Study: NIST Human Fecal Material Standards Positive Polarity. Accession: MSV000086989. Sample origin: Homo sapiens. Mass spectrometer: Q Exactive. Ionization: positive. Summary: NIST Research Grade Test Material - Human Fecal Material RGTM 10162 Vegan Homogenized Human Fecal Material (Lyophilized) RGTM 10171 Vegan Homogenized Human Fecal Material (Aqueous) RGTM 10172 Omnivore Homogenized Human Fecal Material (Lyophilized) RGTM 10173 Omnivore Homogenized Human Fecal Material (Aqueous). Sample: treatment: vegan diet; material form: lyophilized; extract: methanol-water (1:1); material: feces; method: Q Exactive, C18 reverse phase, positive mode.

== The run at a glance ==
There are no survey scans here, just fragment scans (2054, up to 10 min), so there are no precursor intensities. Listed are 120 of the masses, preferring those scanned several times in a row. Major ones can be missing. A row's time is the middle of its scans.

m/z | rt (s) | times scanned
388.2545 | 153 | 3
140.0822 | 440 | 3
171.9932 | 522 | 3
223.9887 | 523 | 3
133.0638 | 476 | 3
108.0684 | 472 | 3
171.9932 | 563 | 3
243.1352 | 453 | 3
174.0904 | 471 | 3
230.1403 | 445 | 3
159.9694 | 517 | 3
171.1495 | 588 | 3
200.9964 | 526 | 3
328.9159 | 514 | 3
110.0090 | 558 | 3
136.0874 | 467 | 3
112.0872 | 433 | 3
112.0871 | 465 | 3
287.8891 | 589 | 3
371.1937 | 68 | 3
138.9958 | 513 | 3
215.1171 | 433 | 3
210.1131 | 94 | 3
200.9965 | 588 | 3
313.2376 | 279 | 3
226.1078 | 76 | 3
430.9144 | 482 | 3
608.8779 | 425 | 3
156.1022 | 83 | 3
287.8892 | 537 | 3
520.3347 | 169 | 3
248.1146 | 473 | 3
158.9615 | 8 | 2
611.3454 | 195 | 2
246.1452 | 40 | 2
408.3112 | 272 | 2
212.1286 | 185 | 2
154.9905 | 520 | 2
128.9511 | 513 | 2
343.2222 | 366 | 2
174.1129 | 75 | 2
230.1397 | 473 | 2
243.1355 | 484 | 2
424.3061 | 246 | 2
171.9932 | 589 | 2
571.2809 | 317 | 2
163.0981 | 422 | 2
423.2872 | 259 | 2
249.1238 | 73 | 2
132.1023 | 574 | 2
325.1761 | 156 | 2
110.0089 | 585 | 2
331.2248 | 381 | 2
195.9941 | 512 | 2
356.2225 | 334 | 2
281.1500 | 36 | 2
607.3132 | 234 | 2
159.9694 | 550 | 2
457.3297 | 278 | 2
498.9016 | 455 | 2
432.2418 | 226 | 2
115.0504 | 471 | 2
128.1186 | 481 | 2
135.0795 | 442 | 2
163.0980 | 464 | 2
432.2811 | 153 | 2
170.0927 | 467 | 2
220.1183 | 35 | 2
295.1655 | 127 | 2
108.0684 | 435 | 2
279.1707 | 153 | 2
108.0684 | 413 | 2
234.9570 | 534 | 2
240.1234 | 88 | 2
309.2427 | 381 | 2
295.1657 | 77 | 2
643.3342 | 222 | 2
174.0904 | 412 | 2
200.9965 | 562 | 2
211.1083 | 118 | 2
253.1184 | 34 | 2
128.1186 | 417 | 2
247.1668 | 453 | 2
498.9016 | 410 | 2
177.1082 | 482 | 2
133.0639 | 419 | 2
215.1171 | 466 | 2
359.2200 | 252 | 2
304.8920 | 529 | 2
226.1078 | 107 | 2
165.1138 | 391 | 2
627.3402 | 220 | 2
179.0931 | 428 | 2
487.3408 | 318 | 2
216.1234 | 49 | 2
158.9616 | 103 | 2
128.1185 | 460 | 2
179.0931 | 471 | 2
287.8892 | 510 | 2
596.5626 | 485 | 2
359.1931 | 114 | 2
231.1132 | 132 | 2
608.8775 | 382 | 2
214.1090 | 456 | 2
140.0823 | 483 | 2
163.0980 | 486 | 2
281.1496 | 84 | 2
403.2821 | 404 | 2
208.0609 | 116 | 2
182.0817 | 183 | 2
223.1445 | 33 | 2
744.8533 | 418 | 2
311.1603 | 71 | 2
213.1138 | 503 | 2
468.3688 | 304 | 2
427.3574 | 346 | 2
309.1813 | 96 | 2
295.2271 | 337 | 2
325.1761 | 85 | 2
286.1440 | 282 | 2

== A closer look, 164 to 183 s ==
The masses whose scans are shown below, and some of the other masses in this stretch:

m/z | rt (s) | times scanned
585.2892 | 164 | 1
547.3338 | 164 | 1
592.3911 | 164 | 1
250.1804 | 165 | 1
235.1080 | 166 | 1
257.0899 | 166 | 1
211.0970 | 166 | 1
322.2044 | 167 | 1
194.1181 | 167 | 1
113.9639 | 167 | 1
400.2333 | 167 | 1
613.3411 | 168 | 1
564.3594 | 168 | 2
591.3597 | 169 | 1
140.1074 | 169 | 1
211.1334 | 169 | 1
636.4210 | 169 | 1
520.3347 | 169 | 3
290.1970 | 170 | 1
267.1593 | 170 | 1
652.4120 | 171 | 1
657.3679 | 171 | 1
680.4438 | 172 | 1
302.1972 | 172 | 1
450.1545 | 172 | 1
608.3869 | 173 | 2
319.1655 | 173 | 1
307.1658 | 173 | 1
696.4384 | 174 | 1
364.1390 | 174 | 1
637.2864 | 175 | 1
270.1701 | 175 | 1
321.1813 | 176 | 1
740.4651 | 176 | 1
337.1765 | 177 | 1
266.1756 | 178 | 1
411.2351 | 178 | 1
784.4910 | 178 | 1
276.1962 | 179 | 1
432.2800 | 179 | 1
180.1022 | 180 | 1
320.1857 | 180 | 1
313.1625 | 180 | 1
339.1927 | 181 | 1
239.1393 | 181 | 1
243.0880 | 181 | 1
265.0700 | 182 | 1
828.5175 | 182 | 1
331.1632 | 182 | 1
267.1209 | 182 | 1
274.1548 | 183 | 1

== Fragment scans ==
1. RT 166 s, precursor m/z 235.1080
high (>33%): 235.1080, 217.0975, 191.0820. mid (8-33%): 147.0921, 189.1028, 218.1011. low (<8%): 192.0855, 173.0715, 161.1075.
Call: Composition C12H15N2O3+; not identified further.
Peak formulas, by exact mass: 235.1080 = precursor | 217.0975 = C12H13N2O2+ (H2O lost) | 191.0820 = C10H11N2O2+ (C2H4O lost) | 189.1028 = C11H13N2O+ (CH2O2 lost) | 173.0715 = C10H9N2O+ (C2H6O2 lost) | 147.0921 = C9H11N2+ (C3H4O3 lost)

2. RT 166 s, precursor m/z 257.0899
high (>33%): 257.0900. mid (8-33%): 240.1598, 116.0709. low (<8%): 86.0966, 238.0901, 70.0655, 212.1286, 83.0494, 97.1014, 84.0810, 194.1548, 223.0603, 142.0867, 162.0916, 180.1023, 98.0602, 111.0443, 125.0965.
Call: Composition C12H14N2NaO3+; not identified further. This ion alone may not settle the call.

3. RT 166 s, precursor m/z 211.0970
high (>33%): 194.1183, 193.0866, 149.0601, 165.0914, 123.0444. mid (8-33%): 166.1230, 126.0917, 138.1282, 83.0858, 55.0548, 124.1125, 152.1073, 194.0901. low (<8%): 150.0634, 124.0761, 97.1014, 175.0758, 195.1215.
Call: C11H15O4+; most likely C11H14O4 as [M+H]+. No structure assigned.
Peak formulas, by exact mass: 193.0866 = C11H13O3+ (H2O lost) | 175.0758 = C11H11O2+ (2 H2O lost) | 165.0914 = C10H13O2+ (CH2O2 lost) | 149.0601 = C9H9O2+ (C2H6O2 lost) | 123.0444 = C7H7O2+ (C4H8O2 lost) | 97.1014 = C7H13+ (C4H2O4 lost) | 83.0858 = C6H11+ (C5H4O4 lost) | 55.0548 = C4H7+ (C7H8O4 lost)
Chance of each structure for C11H14O4 [M+H]+: O=C(O)CCCCc1cc(O)cc(O)c1, p=0.38 | 5-34DiHydroxyPhenylValeric acid, O=C(O)CCCCc1ccc(O)c(O)c1, p=0.05 | 2-(3,5-dihydroxyphenyl)pentanoic acid, CCCC(C(=O)O)c1cc(O)cc(O)c1, p=0.03 | not listed, p=0.54

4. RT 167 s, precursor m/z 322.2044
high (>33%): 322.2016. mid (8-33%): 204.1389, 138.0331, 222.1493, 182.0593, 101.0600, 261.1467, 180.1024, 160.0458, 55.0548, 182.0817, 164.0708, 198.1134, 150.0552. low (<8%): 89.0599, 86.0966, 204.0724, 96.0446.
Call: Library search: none. No confident formula. Fragments with one fitting formula: 101.0600 C5H9O2+, 96.0446 C5H6NO+, 89.0599 C4H9O2+, 86.0966 C5H12N+, 55.0548 C4H7+.

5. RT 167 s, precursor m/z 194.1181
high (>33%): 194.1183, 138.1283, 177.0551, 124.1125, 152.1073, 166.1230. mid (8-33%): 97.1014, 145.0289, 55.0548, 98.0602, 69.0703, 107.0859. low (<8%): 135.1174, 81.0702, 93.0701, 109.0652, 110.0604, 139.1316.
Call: Composition C11H16NO2+; not identified further. This scan alone may not settle the call.
Peak formulas, by exact mass: 194.1183 = precursor | 166.1230 = C10H16NO+ (CO lost) | 152.1073 = C9H14NO+ (C2H2O lost) | 138.1283 = C9H16N+ (C2O2 lost) | 135.1174 = C10H15+ (CHNO2 lost) | 124.1125 = C8H14N+ (C3H2O2 lost) | 110.0604 = C6H8NO+ (C5H8O lost) | 109.0652 = C7H9O+ (C4H7NO lost) | 107.0859 = C8H11+ (C3H5NO2 lost) | 98.0602 = C5H8NO+ (C6H8O lost) | 97.1014 = C7H13+ (C4H3NO2 lost) | 93.0701 = C7H9+ (C4H7NO2 lost) | 81.0702 = C6H9+ (C5H7NO2 lost) | 69.0703 = C5H9+ (C6H7NO2 lost) | 55.0548 = C4H7+ (C7H9NO2 lost)

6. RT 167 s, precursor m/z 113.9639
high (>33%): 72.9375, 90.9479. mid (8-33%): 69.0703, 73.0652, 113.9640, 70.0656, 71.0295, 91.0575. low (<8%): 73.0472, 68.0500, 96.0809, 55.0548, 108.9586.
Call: Probably not a sample metabolite as such: iron adduct ion, FeC2H4NO+.

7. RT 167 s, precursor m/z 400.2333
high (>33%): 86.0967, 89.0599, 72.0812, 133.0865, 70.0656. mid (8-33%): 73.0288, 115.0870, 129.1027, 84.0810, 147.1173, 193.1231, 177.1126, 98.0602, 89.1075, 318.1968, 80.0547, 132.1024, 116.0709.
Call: Best ion formula, uncertain: C20H34NO7+. This scan alone may not settle the call.
Peak formulas, by exact mass: 193.1231 = C12H17O2+ | 177.1126 = C8H17O4+ | 147.1173 = C11H15+ | 133.0865 = C6H13O3+ | 132.1024 = C6H14NO2+ | 116.0709 = C5H10NO2+ | 98.0602 = C5H8NO+ | 89.0599 = C4H9O2+ | 86.0967 = C5H12N+ | 84.0810 = C5H10N+ | 73.0288 = C3H5O2+ | 72.0812 = C4H10N+ | 70.0656 = C4H8N+

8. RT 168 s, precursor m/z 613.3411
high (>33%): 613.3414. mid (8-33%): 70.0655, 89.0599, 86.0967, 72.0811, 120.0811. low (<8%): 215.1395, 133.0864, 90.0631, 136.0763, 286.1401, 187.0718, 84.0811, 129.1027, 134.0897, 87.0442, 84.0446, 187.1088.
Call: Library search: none. No confident formula. Fragments with one fitting formula: 136.0763 C8H10NO+, 133.0864 C6H13O3+, 129.1027 C6H13N2O+, 120.0811 C8H10N+, 89.0599 C4H9O2+, 87.0442 C4H7O2+, 86.0967 C5H12N+, 84.0811 C5H10N+, 84.0446 C4H6NO+, 72.0811 C4H10N+, 70.0655 C4H8N+.

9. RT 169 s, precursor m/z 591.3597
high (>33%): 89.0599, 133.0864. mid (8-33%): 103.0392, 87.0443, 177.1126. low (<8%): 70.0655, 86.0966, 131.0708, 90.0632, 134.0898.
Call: C26H54O14, [M+H]+: HO-PEG13-OH or an isomer (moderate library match). OCCOCCOCCOCCOCCOCCOCCOCCOCCOCCOCCOCCOCCO.
Peak formulas, by exact mass: 177.1126 = C8H17O4+ | 133.0864 = C6H13O3+ | 131.0708 = C6H11O3+ | 89.0599 = C4H9O2+ | 87.0443 = C4H7O2+

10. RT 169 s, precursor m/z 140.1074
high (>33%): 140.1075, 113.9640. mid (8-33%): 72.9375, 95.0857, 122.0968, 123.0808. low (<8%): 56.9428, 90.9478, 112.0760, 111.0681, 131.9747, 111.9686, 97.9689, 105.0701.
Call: Best ion formula, uncertain: C8H14NO+.

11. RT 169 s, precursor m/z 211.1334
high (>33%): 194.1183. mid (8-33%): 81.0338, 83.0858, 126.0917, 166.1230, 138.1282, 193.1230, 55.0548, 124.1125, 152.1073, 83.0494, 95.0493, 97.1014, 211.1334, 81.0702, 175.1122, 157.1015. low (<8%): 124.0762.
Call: C12H19O3+; most likely C12H18O3 as [M+H]+. No structure assigned. Much of the strong signal is not assigned to this ion.

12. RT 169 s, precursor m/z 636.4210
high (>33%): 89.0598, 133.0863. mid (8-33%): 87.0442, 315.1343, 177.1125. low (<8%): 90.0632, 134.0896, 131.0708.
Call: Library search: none. Formula candidates: C32H59N3NaO8+ 0.45. Fragments with one fitting formula: 133.0863 C6H13O3+, 89.0598 C4H9O2+, 87.0442 C4H7O2+.

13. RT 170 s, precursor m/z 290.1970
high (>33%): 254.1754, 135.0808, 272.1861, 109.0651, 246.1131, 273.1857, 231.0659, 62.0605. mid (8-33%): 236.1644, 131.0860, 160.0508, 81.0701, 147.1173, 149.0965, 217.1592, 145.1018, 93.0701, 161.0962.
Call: Ion C14H28NO5+; neutral C14H27NO5, RDBE 2; structure open.
Peak formulas, by exact mass: 272.1861 = C14H26NO4+ (H2O lost) | 254.1754 = C14H24NO3+ (2 H2O lost) | 236.1644 = C14H22NO2+ (3 H2O lost) | 161.0962 = C11H13O+ | 149.0965 = C10H13O+ | 147.1173 = C11H15+ | 145.1018 = C11H13+ | 135.0808 = C9H11O+ | 131.0860 = C10H11+ | 109.0651 = C7H9O+ | 93.0701 = C7H9+ | 81.0701 = C6H9+ | 62.0605 = C2H8NO+

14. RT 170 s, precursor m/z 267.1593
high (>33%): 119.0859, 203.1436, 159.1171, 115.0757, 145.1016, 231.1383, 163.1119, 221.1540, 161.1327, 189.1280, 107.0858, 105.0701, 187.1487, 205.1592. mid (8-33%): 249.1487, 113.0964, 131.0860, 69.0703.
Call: Composition C15H23O4+; not identified further.
Peak formulas, by exact mass: 249.1487 = C15H21O3+ (H2O lost) | 231.1383 = C15H19O2+ (2 H2O lost) | 221.1540 = C14H21O2+ (CH2O2 lost) | 205.1592 = C14H21O+ (CH2O3 lost) | 203.1436 = C14H19O+ (CH2O2 + H2O lost) | 189.1280 = C13H17O+ (C2H6O3 lost) | 187.1487 = C14H19+ (CH4O4 lost) | 163.1119 = C11H15O+ (C4H8O3 lost) | 161.1327 = C12H17+ (C3H6O4 lost) | 159.1171 = C12H15+ (C3H8O4 lost) | 145.1016 = C11H13+ (C4H10O4 lost) | 131.0860 = C10H11+ (C5H12O4 lost) | 119.0859 = C9H11+ (C6H12O4 lost) | 115.0757 = C6H11O2+ (C9H12O2 lost) | 113.0964 = C7H13O+ (C8H10O3 lost) | 107.0858 = C8H11+ (C7H12O4 lost) | 105.0701 = C8H9+ (C7H14O4 lost) | 69.0703 = C5H9+ (C10H14O4 lost)

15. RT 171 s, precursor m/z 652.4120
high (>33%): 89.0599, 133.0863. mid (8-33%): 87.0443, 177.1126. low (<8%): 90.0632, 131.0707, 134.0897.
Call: Tentative: HO-PEG14-OH (C28H58O15, [M+NH4]+), C(COCCOCCOCCOCCOCCOCCOCCOCCOCCOCCO)OCCOCCOCCO, or a close isomer.
Peak formulas, by exact mass: 177.1126 = C8H17O4+ | 133.0863 = C6H13O3+ | 131.0707 = C6H11O3+ | 89.0599 = C4H9O2+ | 87.0443 = C4H7O2+

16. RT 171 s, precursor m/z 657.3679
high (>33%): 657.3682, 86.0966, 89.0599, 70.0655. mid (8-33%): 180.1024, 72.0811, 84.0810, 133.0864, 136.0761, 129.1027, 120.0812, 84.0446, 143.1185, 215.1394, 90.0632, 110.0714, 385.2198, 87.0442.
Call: Elutes with scan 15, and together they fit one molecule, C28H58O15, as [M+NH4]+ there and [M+Na]+ here. From this scan alone: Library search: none. No confident formula. Fragments with one fitting formula: 143.1185 C7H15N2O+, 136.0761 C8H10NO+, 133.0864 C6H13O3+, 129.1027 C6H13N2O+, 120.0812 C8H10N+, 110.0714 C5H8N3+, 89.0599 C4H9O2+, 87.0442 C4H7O2+, 86.0966 C5H12N+, 84.0810 C5H10N+, 84.0446 C4H6NO+, 72.0811 C4H10N+, 70.0655 C4H8N+.

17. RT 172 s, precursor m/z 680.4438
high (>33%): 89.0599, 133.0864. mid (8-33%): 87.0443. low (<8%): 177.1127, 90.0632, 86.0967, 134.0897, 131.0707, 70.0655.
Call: C30H66NO15+; most likely C30H62O15 as [M+NH4]+. No structure assigned.
Peak formulas, by exact mass: 177.1127 = C8H17O4+ | 133.0864 = C6H13O3+ | 89.0599 = C4H9O2+ | 87.0443 = C4H7O2+
Chance of each structure for C30H62O15 [M+NH4]+: CCOCCOCCOCCOCCOCCOCCOCCOCCOCCOCCOCCOCCOCCOCCO, p=0.43 | OCCOCCOCCOCCOCCOCCOCCCCOCCOCCOCCOCCOCCOCCOCCO, p=0.17 | not listed, p=0.40

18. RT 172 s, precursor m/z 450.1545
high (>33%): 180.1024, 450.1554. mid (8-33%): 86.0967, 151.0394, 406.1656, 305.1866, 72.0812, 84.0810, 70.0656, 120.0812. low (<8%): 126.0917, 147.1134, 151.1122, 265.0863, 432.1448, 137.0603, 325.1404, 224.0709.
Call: C25H24NO7+; most likely C25H23NO7 as [M+H]+. No structure assigned.
Peak formulas, by exact mass: 450.1554 = precursor | 432.1448 = C25H22NO6+ (H2O lost) | 406.1656 = C24H24NO5+ (CO2 lost) | 265.0863 = C17H13O3+ (C8H11NO4 lost) | 224.0709 = C14H10NO2+ | 180.1024 = C10H14NO2+ | 151.1122 = C10H15O+ | 151.0394 = C8H7O3+ | 137.0603 = C8H9O2+ | 126.0917 = C7H12NO+ | 120.0812 = C8H10N+ | 86.0967 = C5H12N+ | 84.0810 = C5H10N+ | 72.0812 = C4H10N+ | 70.0656 = C4H8N+

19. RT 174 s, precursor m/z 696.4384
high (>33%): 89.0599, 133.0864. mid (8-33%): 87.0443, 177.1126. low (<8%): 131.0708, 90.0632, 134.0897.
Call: [M+NH4]+ of C30H62O16, probably HO-PEG15-OH, OCCOCCOCCOCCOCCOCCOCCOCCOCCOCCOCCOCCOCCOCCOCCO. Likely class: Organooxygen compounds.
Peak formulas, by exact mass: 177.1126 = C8H17O4+ from *CCOCCOCCOCCO | 133.0864 = C6H13O3+ from *CCOCCOCCO | 131.0708 = C6H11O3+ | 89.0599 = C4H9O2+ from *CCOCCO | 87.0443 = C4H7O2+
Chance of each structure for C30H62O16 [M+NH4]+: HO-PEG15-OH, OCCOCCOCCOCCOCCOCCOCCOCCOCCOCCOCCOCCOCCOCCOCCO, p=0.89 | not listed, p=0.11

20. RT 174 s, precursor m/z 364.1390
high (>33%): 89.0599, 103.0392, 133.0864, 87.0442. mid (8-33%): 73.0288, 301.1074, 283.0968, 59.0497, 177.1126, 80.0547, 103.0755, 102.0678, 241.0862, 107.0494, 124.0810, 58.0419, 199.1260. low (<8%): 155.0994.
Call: C18H22NO7+; most likely C18H18O7 as [M+NH4]+. No structure assigned. This scan alone may not settle the call.
Peak formulas, by exact mass: 301.1074 = C17H17O5+ (CH5NO2 lost) | 283.0968 = C17H15O4+ | 241.0862 = C15H13O3+ (C3H9NO4 lost) | 177.1126 = C8H17O4+ (C10H5NO3 lost) | 133.0864 = C6H13O3+ | 107.0494 = C7H7O+ | 103.0755 = C5H11O2+ | 103.0392 = C4H7O3+ | 89.0599 = C4H9O2+ | 87.0442 = C4H7O2+ | 73.0288 = C3H5O2+ | 59.0497 = C3H7O+

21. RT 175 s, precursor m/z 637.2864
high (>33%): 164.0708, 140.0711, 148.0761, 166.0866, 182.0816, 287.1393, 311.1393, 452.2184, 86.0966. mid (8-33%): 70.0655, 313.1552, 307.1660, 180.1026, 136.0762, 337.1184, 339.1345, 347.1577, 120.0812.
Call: Best ion formula, uncertain: C33H41N4O9+.
Peak formulas, by exact mass: 452.2184 = C25H30N3O5+ (C8H11NO4 lost) | 347.1577 = C13H23N4O7+ | 339.1345 = C19H19N2O4+ | 337.1184 = C19H17N2O4+ | 313.1552 = C18H21N2O3+ | 311.1393 = C18H19N2O3+ | 307.1660 = C16H23N2O4+ | 287.1393 = C16H19N2O3+ | 182.0816 = C9H12NO3+ | 180.1026 = C10H14NO2+ | 166.0866 = C9H12NO2+ | 164.0708 = C9H10NO2+ | 148.0761 = C9H10NO+ | 140.0711 = C7H10NO2+ | 136.0762 = C8H10NO+ | 120.0812 = C8H10N+ | 86.0966 = C5H12N+ | 70.0655 = C4H8N+

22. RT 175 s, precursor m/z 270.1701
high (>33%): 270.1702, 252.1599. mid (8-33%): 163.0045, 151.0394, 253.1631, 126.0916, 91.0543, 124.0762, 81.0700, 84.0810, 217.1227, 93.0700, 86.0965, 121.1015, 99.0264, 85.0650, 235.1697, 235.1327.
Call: Best ion formula, uncertain: C14H24NO4+.
Peak formulas, by exact mass: 270.1702 = precursor | 252.1599 = C14H22NO3+ (H2O lost) | 235.1327 = C14H19O3+ (H2O + NH3 lost) | 217.1227 = C14H17O2+ (2 H2O + NH3 lost) | 126.0916 = C7H12NO+ (C7H12O3 lost) | 124.0762 = C7H10NO+ (C7H14O3 lost) | 121.1015 = C9H13+ (C5H11NO4 lost) | 93.0700 = C7H9+ (C7H15NO4 lost) | 91.0543 = C7H7+ (C7H17NO4 lost) | 86.0965 = C5H12N+ (C9H12O4 lost) | 85.0650 = C5H9O+ (C9H15NO3 lost) | 84.0810 = C5H10N+ (C9H14O4 lost) | 81.0700 = C6H9+ (C8H15NO4 lost)

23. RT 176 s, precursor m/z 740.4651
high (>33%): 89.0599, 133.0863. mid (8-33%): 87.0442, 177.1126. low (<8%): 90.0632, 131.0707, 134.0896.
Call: [M+NH4]+ of C32H66O17, probably HO-PEG16-OH, OCCOCCOCCOCCOCCOCCOCCOCCOCCOCCOCCOCCOCCOCCOCCOCCO. Likely class: Organooxygen compounds.
Peak formulas, by exact mass: 177.1126 = C8H17O4+ from *CCOCCOCCOCCO | 133.0863 = C6H13O3+ from *CCOCCOCCO | 131.0707 = C6H11O3+ | 89.0599 = C4H9O2+ from *CCOCCO | 87.0442 = C4H7O2+
Chance of each structure for C32H66O17 [M+NH4]+: HO-PEG16-OH, OCCOCCOCCOCCOCCOCCOCCOCCOCCOCCOCCOCCOCCOCCOCCOCCO, p=0.84 | not listed, p=0.16

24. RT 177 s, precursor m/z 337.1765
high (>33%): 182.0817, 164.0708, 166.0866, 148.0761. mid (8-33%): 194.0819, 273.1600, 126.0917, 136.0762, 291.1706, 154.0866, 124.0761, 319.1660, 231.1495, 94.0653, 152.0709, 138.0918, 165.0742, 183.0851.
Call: C17H25N2O5+; most likely C17H24N2O5 as [M+H]+. No structure assigned.
Peak formulas, by exact mass: 319.1660 = C17H23N2O4+ (H2O lost) | 291.1706 = C16H23N2O3+ (CH2O2 lost) | 273.1600 = C16H21N2O2+ (CH2O2 + H2O lost) | 231.1495 = C14H19N2O+ (C3H6O4 lost) | 194.0819 = C10H12NO3+ (C7H13NO2 lost) | 182.0817 = C9H12NO3+ (C8H13NO2 lost) | 166.0866 = C9H12NO2+ (C8H13NO3 lost) | 164.0708 = C9H10NO2+ (C8H15NO3 lost) | 154.0866 = C8H12NO2+ (C9H13NO3 lost) | 152.0709 = C8H10NO2+ (C9H15NO3 lost) | 148.0761 = C9H10NO+ (C8H15NO4 lost) | 138.0918 = C8H12NO+ (C9H13NO4 lost) | 136.0762 = C8H10NO+ | 126.0917 = C7H12NO+ | 124.0761 = C7H10NO+ | 94.0653 = C6H8N+

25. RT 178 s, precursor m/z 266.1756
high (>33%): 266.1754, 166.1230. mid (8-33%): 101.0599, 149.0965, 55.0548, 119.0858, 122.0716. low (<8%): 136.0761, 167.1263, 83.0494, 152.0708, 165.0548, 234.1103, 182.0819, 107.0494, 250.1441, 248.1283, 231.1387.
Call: Composition C15H24NO3+; not identified further.
Peak formulas, by exact mass: 266.1754 = precursor | 250.1441 = C14H20NO3+ (CH4 lost) | 231.1387 = C15H19O2+ (H2O + NH3 lost) | 182.0819 = C9H12NO3+ (C6H12 lost) | 166.1230 = C10H16NO+ (C5H8O2 lost) | 165.0548 = C9H9O3+ (C6H15N lost) | 152.0708 = C8H10NO2+ (C7H14O lost) | 149.0965 = C10H13O+ (C5H11NO2 lost) | 136.0761 = C8H10NO+ (C7H14O2 lost) | 119.0858 = C9H11+ (C6H13NO3 lost) | 107.0494 = C7H7O+ (C8H17NO2 lost) | 101.0599 = C5H9O2+ (C10H15NO lost) | 83.0494 = C5H7O+ (C10H17NO2 lost) | 55.0548 = C4H7+

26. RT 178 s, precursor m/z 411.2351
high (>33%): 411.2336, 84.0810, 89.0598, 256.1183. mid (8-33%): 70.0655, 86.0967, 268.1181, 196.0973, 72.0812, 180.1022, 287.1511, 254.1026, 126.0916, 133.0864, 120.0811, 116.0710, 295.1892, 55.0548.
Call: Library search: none. No confident formula. Fragments with one fitting formula: 133.0864 C6H13O3+, 126.0916 C7H12NO+, 120.0811 C8H10N+, 116.0710 C5H10NO2+, 89.0598 C4H9O2+, 86.0967 C5H12N+, 84.0810 C5H10N+, 72.0812 C4H10N+, 70.0655 C4H8N+, 55.0548 C4H7+.

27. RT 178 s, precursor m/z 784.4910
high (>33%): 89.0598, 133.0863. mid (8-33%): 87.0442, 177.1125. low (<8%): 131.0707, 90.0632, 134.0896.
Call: [M+NH4]+ of C34H70O18, probably HO-PEG17-OH, OCCOCCOCCOCCOCCOCCOCCOCCOCCOCCOCCOCCOCCOCCOCCOCCOCCO. Likely class: Organooxygen compounds.
Peak formulas, by exact mass: 177.1125 = C8H17O4+ from *CCOCCOCCOCCO | 133.0863 = C6H13O3+ from *CCOCCOCCO | 131.0707 = C6H11O3+ | 89.0598 = C4H9O2+ from *CCOCCO | 87.0442 = C4H7O2+
Chance of each structure for C34H70O18 [M+NH4]+: HO-PEG17-OH, OCCOCCOCCOCCOCCOCCOCCOCCOCCOCCOCCOCCOCCOCCOCCOCCOCCO, p=0.87 | not listed, p=0.13

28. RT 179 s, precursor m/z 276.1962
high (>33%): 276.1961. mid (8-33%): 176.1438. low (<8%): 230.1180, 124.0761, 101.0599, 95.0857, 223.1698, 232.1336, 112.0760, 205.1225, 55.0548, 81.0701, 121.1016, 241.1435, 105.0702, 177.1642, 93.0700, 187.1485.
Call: Composition C17H26NO2+; not identified further. This scan alone may not settle the call.
Peak formulas, by exact mass: 276.1961 = precursor | 232.1336 = C14H18NO2+ (C3H8 lost) | 223.1698 = C14H23O2+ (C3H3N lost) | 205.1225 = C13H17O2+ (C4H9N lost) | 187.1485 = C14H19+ (C3H7NO2 lost) | 177.1642 = C13H21+ (C4H5NO2 lost) | 176.1438 = C12H18N+ (C5H8O2 lost) | 124.0761 = C7H10NO+ (C10H16O lost) | 121.1016 = C9H13+ (C8H13NO2 lost) | 112.0760 = C6H10NO+ (C11H16O lost) | 105.0702 = C8H9+ (C9H17NO2 lost) | 101.0599 = C5H9O2+ (C12H17N lost) | 95.0857 = C7H11+ (C10H15NO2 lost) | 93.0700 = C7H9+ (C10H17NO2 lost) | 81.0701 = C6H9+ (C11H17NO2 lost) | 55.0548 = C4H7+

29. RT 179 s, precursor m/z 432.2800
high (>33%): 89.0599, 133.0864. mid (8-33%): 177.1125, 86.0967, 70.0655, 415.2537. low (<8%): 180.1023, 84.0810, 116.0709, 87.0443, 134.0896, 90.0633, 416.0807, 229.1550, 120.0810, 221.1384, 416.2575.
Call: [M+NH4]+ of C18H38O10, probably Nonaethylene glycol, OCCOCCOCCOCCOCCOCCOCCOCCOCCO. Likely class: Organooxygen compounds.
Peak formulas, by exact mass: 415.2537 = C18H39O10+ (NH3 lost) | 180.1023 = C10H14NO2+ | 177.1125 = C8H17O4+ from *CCOCCOCCOCCO | 133.0864 = C6H13O3+ from *CCOCCOCCO | 89.0599 = C4H9O2+ from *CCOCCO | 87.0443 = C4H7O2+
Chance of each structure for C18H38O10 [M+NH4]+: Nonaethylene glycol, OCCOCCOCCOCCOCCOCCOCCOCCOCCO, p=0.81 | not listed, p=0.19

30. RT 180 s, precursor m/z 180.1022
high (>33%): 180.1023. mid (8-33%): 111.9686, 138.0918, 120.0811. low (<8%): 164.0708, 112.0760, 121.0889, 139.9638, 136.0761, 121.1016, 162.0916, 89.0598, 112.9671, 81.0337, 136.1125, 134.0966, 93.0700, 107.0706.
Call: Composition C10H14NO2+; not identified further. Possibly formed in the source.
Peak formulas, by exact mass: 180.1023 = precursor | 164.0708 = C9H10NO2+ (CH4 lost) | 162.0916 = C10H12NO+ (H2O lost) | 138.0918 = C8H12NO+ (C2H2O lost) | 136.1125 = C9H14N+ (CO2 lost) | 136.0761 = C8H10NO+ (C2H4O lost) | 134.0966 = C9H12N+ (CH2O2 lost) | 121.1016 = C9H13+ (CHNO2 lost) | 121.0889 = C8H11N+• | 120.0811 = C8H10N+ (C2H4O2 lost) | 112.0760 = C6H10NO+ (C4H4O lost) | 93.0700 = C7H9+ (C3H5NO2 lost) | 81.0337 = C5H5O+ (C5H9NO lost)

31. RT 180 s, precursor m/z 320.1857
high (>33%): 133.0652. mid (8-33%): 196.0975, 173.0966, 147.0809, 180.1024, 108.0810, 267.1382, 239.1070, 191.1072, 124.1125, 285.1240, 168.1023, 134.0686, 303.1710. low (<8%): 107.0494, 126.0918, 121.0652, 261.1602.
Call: Composition C18H26NO4+; not identified further.
Peak formulas, by exact mass: 267.1382 = C18H19O2+ (2 H2O + NH3 lost) | 239.1070 = C16H15O2+ | 196.0975 = C10H14NO3+ (C8H12O lost) | 191.1072 = C12H15O2+ (C6H11NO2 lost) | 180.1024 = C10H14NO2+ (C8H12O2 lost) | 173.0966 = C12H13O+ (C6H13NO3 lost) | 168.1023 = C9H14NO2+ (C9H12O2 lost) | 147.0809 = C10H11O+ (C8H15NO3 lost) | 133.0652 = C9H9O+ (C9H17NO3 lost) | 121.0652 = C8H9O+ (C10H17NO3 lost) | 107.0494 = C7H7O+

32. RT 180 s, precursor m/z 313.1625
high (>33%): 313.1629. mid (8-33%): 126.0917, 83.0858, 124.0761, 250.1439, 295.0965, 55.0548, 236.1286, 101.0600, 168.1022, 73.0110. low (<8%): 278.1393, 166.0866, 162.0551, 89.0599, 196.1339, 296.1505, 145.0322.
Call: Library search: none. No confident formula. Fragments with one fitting formula: 126.0917 C7H12NO+, 124.0761 C7H10NO+, 101.0600 C5H9O2+, 89.0599 C4H9O2+, 83.0858 C6H11+, 55.0548 C4H7+.

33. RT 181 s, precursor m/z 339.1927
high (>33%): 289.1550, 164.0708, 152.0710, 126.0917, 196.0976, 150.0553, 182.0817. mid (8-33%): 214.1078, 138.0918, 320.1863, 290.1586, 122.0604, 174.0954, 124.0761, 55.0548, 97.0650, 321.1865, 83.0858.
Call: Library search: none. Formula candidates: C17H27N2O5+ 0.09. Fragments with one fitting formula: 152.0710 C8H10NO2+, 138.0918 C8H12NO+, 126.0917 C7H12NO+, 124.0761 C7H10NO+, 122.0604 C7H8NO+, 97.0650 C6H9O+, 83.0858 C6H11+, 55.0548 C4H7+.

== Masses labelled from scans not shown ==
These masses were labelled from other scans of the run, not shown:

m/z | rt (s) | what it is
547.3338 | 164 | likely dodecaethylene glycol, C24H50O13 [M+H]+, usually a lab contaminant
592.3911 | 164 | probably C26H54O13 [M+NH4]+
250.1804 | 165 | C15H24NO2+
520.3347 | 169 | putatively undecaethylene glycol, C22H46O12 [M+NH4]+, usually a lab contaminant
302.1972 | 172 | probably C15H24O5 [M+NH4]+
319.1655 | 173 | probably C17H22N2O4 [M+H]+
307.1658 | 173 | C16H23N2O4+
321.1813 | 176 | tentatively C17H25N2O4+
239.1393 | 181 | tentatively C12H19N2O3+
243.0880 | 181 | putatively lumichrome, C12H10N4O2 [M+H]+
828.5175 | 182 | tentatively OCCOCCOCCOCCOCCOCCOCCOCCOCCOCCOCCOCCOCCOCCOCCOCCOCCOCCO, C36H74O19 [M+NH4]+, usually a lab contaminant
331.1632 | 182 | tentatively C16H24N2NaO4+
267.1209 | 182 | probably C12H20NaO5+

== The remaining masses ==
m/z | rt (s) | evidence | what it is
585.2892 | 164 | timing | probably [M+K]+ of the molecule that gives 547.3338 (likely dodecaethylene glycol), usually a lab contaminant
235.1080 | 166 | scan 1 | C12H15N2O3+
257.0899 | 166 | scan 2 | probably C12H14N2NaO3+
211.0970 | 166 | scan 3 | probably C11H14O4 [M+H]+
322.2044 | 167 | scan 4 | unlabelled
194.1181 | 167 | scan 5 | probably C11H16NO2+
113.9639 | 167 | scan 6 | probably an iron adduct ion
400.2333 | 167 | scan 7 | tentatively C20H34NO7+
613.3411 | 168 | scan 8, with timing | probably [M+Na]+ of the molecule that gives 591.3597 (tentatively HO-PEG13-OH or an isomer), usually a lab contaminant
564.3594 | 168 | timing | probably [M+NH4]+ of the molecule that gives 547.3338 (likely dodecaethylene glycol), usually a lab contaminant
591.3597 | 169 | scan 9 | tentatively HO-PEG13-OH or an isomer, C26H54O14 [M+H]+, usually a lab contaminant
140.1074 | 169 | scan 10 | tentatively C8H14NO+
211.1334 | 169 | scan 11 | probably C12H18O3 [M+H]+ (the spectrum may be mixed)
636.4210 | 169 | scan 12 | unlabelled
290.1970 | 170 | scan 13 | C14H28NO5+
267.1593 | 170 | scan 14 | C15H23O4+
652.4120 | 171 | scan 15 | tentatively HO-PEG14-OH or an isomer, C28H58O15 [M+NH4]+, usually a lab contaminant
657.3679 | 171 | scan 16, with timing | probably [M+Na]+ of the molecule that gives 652.4120 (tentatively HO-PEG14-OH or an isomer), usually a lab contaminant
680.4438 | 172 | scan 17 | probably C30H62O15 [M+NH4]+
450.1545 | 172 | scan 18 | probably C25H23NO7 [M+H]+
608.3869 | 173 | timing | probably [M+NH4]+ of the molecule that gives 591.3597 (tentatively HO-PEG13-OH or an isomer), usually a lab contaminant
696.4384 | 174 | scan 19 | likely HO-PEG15-OH, C30H62O16 [M+NH4]+, usually a lab contaminant
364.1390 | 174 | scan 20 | probably C18H18O7 [M+NH4]+
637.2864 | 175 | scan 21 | tentatively C33H41N4O9+
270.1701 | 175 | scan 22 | tentatively C14H24NO4+
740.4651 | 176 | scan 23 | likely HO-PEG16-OH, C32H66O17 [M+NH4]+, usually a lab contaminant
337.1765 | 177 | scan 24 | probably C17H24N2O5 [M+H]+
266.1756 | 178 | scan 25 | C15H24NO3+
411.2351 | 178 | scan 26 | unlabelled
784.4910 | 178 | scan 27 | likely HO-PEG17-OH, C34H70O18 [M+NH4]+, usually a lab contaminant
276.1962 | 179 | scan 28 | probably C17H26NO2+
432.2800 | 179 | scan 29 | likely Nonaethylene glycol, C18H38O10 [M+NH4]+, usually a lab contaminant
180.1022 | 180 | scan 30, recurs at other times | C10H14NO2+ (perhaps background, or a peak's tail)
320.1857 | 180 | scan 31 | C18H26NO4+
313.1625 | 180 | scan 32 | unlabelled
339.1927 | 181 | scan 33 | unlabelled
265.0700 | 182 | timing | probably [M+Na]+ of the molecule that gives 243.0880 (putatively lumichrome)
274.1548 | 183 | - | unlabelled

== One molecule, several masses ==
- At 164 s, 3 masses probably come from one molecule, likely dodecaethylene glycol (C24H50O13), usually a lab contaminant: 547.3338 [M+H]+, 564.3594 [M+NH4]+ and 585.2892 [M+K]+.
- At 169 s, 3 masses probably come from one molecule, tentatively HO-PEG13-OH or an isomer (C26H54O14), usually a lab contaminant: 591.3597 [M+H]+, 613.3411 [M+Na]+ and 608.3869 [M+NH4]+.
- At 171 s, 2 masses probably come from one molecule, tentatively HO-PEG14-OH or an isomer (C28H58O15), usually a lab contaminant: 652.4120 [M+NH4]+ and 657.3679 [M+Na]+.
- At 181 s, 2 masses probably come from one molecule, putatively lumichrome (C12H10N4O2): 243.0880 [M+H]+ and 265.0700 [M+Na]+.